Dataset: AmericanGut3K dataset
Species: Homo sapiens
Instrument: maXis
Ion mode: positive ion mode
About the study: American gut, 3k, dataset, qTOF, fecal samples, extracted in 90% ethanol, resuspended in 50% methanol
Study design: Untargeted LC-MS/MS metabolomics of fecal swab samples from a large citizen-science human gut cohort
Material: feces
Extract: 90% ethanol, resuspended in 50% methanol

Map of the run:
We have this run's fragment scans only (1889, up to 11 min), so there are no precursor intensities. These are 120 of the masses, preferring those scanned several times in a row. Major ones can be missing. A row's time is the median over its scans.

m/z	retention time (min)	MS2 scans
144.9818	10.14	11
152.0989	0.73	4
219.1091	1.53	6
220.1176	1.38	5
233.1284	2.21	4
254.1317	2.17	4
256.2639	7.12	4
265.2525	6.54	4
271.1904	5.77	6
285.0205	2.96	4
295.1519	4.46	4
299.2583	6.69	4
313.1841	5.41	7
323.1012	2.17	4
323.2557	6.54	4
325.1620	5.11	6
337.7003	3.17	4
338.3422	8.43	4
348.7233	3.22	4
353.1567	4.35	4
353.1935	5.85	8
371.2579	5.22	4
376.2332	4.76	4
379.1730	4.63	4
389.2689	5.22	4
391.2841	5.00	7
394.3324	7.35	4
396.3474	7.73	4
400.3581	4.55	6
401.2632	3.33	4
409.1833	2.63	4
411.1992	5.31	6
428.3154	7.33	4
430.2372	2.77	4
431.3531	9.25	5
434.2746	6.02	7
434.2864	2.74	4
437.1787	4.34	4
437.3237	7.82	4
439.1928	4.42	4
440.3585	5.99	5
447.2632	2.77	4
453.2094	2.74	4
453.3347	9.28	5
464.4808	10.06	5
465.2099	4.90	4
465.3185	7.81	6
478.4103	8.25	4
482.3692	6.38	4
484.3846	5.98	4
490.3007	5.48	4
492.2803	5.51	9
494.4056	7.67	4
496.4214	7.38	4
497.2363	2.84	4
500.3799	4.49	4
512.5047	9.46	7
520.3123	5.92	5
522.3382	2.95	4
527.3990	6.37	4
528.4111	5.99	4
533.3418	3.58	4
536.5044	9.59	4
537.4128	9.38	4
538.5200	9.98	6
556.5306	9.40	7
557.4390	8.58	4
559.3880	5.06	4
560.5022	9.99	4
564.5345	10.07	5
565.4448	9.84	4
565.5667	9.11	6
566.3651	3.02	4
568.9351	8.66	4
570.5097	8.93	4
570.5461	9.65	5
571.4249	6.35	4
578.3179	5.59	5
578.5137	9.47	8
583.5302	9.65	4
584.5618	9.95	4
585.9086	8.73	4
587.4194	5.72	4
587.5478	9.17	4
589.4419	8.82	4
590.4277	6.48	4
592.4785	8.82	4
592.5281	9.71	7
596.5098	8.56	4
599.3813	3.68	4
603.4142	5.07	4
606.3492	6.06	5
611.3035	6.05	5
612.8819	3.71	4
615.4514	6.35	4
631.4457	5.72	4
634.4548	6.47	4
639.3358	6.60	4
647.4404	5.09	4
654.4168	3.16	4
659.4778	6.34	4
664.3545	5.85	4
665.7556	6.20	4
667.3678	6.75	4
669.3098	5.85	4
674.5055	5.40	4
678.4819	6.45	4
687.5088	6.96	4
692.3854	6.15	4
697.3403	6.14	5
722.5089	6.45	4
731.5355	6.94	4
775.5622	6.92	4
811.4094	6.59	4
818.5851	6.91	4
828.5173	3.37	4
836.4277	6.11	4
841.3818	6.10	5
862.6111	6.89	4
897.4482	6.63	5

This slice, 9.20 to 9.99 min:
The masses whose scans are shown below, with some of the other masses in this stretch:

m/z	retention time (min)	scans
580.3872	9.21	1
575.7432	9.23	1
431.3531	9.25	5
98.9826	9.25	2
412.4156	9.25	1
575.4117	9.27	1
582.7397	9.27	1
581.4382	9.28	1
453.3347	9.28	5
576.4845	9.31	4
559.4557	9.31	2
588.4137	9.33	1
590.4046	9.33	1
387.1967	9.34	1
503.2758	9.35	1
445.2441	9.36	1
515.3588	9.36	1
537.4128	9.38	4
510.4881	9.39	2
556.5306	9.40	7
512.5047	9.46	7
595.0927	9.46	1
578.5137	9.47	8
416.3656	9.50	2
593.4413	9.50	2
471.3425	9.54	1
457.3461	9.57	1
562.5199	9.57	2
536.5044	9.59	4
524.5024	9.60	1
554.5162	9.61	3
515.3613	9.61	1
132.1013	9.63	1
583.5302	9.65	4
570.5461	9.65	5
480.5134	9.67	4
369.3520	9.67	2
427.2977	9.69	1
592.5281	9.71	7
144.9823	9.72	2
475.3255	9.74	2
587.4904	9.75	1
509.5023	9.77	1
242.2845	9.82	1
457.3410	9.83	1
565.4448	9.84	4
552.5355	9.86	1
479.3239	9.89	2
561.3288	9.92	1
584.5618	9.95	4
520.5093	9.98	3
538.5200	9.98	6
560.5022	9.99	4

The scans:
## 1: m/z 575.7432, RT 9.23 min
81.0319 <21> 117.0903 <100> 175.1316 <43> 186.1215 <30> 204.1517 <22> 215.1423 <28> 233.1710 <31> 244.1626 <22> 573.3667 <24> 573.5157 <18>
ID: Formula: undetermined. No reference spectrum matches.

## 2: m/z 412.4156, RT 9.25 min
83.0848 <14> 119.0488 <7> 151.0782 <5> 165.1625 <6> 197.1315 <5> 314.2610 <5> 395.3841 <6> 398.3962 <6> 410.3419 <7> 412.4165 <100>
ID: Ion formula probably C26H54NO2+.

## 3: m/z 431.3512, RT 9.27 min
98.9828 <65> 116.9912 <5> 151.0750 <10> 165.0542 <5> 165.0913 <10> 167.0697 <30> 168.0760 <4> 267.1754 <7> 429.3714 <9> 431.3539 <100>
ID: Ion formula probably C28H47O3+. This scan alone may not settle the call.

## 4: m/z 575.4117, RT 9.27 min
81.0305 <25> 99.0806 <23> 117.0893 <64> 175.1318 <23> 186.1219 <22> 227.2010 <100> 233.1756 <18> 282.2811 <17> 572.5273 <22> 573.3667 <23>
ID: Low-mass fragments fit 99.0806 C6H11O+. Formula: undetermined. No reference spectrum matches.

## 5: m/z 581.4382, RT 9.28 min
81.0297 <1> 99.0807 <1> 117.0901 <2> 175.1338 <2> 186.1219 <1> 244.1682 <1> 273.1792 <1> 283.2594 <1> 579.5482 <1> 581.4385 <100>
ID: Ion formula probably C32H62NaO7+. This scan alone may not settle the call.

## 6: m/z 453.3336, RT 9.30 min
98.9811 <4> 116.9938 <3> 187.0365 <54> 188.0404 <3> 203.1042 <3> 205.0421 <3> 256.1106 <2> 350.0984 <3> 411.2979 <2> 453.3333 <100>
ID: Ion formula probably C30H45O3+. This scan alone may not settle the call.

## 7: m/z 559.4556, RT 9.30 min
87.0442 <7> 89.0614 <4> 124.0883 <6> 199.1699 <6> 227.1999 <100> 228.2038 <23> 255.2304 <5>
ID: Ion formula probably C32H63O7+. This scan alone may not settle the call.
Assigned peaks: 255.2304 C16H31O2+ | 227.1999 C14H27O2+ | 199.1699 C12H23O2+ | 87.0442 C4H7O2+
Candidates for C32H62O7 [M+H]+, with the chance of each: CCCCCCCCCCCC(=O)OCCOCCOCCOCCOC(=O)CCCCCCCCCCC, p=0.11 | not listed, p=0.89

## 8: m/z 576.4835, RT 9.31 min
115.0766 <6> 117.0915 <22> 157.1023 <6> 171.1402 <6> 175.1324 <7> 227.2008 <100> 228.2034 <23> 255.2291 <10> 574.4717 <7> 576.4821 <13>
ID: Ion formula probably C32H66NO7+. This scan alone may not settle the call.
Assigned peaks: 576.4821 C32H66NO7+ (precursor) | 227.2008 C14H27O2+ | 175.1324 C9H19O3+ | 117.0915 C6H13O2+

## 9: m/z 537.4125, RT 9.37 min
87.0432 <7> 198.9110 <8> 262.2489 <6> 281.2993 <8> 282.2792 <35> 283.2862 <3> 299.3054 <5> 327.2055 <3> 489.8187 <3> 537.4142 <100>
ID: Low-mass fragments fit 87.0432 C4H7O2+. Formula: undetermined. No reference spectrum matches.

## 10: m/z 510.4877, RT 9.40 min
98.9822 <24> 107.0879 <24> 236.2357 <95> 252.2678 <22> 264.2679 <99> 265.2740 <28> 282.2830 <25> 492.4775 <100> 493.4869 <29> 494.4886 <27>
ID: Ion C32H64NO3+, likely [M+H]+ of C32H63NO3; structure open. Class: Sphingolipids. This scan alone may not settle the call.
Assigned peaks: 492.4775 C32H62NO2+ loss of H2O | 264.2679 C18H34N+ | 252.2678 C17H34N+ | 236.2357 C16H30N+

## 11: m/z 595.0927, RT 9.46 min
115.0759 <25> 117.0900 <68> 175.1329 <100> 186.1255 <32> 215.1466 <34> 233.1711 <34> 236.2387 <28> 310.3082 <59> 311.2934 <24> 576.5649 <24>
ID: Low-mass fragments fit 115.0759 C6H11O2+. Formula: undetermined. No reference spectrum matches.

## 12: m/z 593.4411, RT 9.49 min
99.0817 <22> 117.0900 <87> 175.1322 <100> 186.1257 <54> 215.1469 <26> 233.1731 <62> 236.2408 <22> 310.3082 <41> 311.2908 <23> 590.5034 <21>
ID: Formula: undetermined. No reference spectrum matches.

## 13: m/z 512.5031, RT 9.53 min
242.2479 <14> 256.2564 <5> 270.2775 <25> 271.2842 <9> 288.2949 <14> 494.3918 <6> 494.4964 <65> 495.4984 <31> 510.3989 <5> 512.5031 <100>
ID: The ion is C32H66NO3+.

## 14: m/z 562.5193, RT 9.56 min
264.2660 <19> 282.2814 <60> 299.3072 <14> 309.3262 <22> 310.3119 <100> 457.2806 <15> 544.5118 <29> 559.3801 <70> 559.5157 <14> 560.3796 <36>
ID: The ion is C36H68NO3+. This scan alone may not settle the call.

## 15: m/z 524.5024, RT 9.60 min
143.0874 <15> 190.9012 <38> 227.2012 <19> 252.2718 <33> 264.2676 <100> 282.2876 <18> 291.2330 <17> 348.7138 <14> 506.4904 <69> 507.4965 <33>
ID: Ion C33H66NO3+, likely [M+H]+ of C33H65NO3; structure open. Some main peaks are unassigned, so the spectrum may be mixed.

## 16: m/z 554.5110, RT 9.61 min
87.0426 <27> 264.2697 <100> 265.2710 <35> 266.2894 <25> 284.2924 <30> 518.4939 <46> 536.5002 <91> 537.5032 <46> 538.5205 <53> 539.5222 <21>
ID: Ion C34H68NO4+, likely [M+H]+ of C34H67NO4; structure open. Class: Sphingolipids.
Assigned peaks: 536.5002 C34H66NO3+ loss of H2O | 518.4939 C34H64NO2+ loss of 2 H2O | 284.2924 C18H38NO+ | 264.2697 C18H34N+

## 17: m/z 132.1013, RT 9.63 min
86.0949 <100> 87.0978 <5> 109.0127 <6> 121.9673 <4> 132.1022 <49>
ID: Ion formula probably C6H14NO2+. This scan alone may not settle the call.

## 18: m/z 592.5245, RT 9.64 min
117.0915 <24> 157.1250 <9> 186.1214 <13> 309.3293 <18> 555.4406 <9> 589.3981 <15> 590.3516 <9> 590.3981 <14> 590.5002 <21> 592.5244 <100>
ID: The ion is C35H71NNaO4+. Another ion of the same compound would help confirm this.

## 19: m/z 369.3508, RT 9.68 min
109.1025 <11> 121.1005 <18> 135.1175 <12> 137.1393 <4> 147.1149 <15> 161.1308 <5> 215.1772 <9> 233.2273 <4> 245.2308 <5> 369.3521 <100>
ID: The ion is C27H45+. This scan alone may not settle the call.

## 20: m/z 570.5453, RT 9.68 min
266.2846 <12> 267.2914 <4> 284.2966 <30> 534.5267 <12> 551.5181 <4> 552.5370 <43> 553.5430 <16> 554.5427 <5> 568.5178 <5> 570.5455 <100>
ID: Tentatively the lipid Cer 35:0;O3 (C35H71NO4, [M+H]+).
Assigned peaks: 570.5455 C35H72NO4+ (precursor) | 552.5370 C35H70NO3+ loss of H2O | 534.5267 C35H68NO2+ loss of 2 H2O | 266.2846 C18H36N+

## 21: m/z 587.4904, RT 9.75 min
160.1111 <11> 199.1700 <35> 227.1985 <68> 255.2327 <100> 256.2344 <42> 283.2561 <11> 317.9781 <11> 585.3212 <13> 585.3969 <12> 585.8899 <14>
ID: Ion formula probably C34H67O7+. This scan alone may not settle the call.

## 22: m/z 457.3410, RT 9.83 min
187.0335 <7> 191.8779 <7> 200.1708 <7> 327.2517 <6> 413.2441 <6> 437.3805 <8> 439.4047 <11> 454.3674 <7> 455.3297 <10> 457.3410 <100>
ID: Ion formula probably C28H45N2O3+. This scan alone may not settle the call.

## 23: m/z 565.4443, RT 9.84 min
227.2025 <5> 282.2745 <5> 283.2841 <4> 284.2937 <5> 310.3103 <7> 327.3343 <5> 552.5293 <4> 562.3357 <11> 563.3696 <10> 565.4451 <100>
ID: Ion formula probably C32H62NaO6+. Another ion of the same compound would help confirm this.

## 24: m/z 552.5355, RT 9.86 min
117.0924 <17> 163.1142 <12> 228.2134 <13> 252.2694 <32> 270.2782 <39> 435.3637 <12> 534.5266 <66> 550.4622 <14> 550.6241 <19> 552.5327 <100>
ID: Tentatively the lipid Cer 35:1;O2 (C35H69NO3, [M+H]+).

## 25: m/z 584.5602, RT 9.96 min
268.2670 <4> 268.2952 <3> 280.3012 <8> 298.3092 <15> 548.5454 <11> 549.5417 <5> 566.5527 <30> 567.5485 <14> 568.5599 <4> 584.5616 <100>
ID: The ion is C36H74NO4+. This scan alone may not settle the call.

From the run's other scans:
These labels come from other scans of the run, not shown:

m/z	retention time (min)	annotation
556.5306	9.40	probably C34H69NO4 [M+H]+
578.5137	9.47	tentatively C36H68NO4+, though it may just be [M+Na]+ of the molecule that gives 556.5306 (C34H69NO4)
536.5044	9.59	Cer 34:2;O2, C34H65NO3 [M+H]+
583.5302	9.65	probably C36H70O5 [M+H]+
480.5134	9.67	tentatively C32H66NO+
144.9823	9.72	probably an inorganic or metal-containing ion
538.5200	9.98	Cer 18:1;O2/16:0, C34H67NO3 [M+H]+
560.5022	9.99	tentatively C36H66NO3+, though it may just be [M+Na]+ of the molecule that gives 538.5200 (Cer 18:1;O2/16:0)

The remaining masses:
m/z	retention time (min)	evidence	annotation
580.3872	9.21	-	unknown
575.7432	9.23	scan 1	unknown
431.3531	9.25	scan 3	tentatively C28H47O3+
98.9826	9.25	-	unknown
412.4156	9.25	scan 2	tentatively C26H54NO2+
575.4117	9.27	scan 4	unknown
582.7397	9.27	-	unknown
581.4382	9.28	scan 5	tentatively C32H62NaO7+
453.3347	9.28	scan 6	tentatively C30H45O3+
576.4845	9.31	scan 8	tentatively C32H66NO7+
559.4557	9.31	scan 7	tentatively C32H63O7+
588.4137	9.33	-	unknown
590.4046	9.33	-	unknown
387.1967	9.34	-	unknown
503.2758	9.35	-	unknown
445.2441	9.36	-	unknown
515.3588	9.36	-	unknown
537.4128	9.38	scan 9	unknown
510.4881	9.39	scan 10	probably C32H63NO3 [M+H]+
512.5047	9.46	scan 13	probably C32H66NO3+
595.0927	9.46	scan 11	unknown
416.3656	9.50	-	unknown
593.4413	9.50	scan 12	unknown
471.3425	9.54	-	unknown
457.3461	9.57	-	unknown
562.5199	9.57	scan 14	probably C36H68NO3+
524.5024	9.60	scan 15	probably C33H65NO3 [M+H]+ (the spectrum may be mixed)
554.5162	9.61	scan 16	probably C34H67NO4 [M+H]+
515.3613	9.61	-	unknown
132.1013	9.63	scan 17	tentatively C6H14NO2+
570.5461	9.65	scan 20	tentatively Cer 35:0;O3, C35H71NO4 [M+H]+
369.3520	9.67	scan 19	probably C27H45+
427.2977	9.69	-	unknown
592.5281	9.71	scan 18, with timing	probably [M+Na]+ of the molecule that gives 570.5461 (tentatively Cer 35:0;O3)
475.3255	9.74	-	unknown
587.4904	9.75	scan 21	tentatively C34H67O7+
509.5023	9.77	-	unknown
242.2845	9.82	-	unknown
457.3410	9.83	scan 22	tentatively C28H45N2O3+
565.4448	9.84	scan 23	tentatively C32H62NaO6+
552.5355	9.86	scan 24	tentatively Cer 35:1;O2, C35H69NO3 [M+H]+
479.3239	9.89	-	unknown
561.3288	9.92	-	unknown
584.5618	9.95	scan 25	probably C36H74NO4+
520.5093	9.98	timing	probably [M+H-H2O]+ of the molecule that gives 538.5200 (Cer 18:1;O2/16:0)

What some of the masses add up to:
- At 9.65 min, 2 masses probably come from one molecule, tentatively Cer 35:0;O3 (C35H71NO4): 570.5461 [M+H]+ and 592.5281 [M+Na]+.
- At 9.98 min, 2 masses probably come from one molecule, Cer 18:1;O2/16:0 (C34H67NO3): 538.5200 [M+H]+ and 520.5093 [M+H-H2O]+.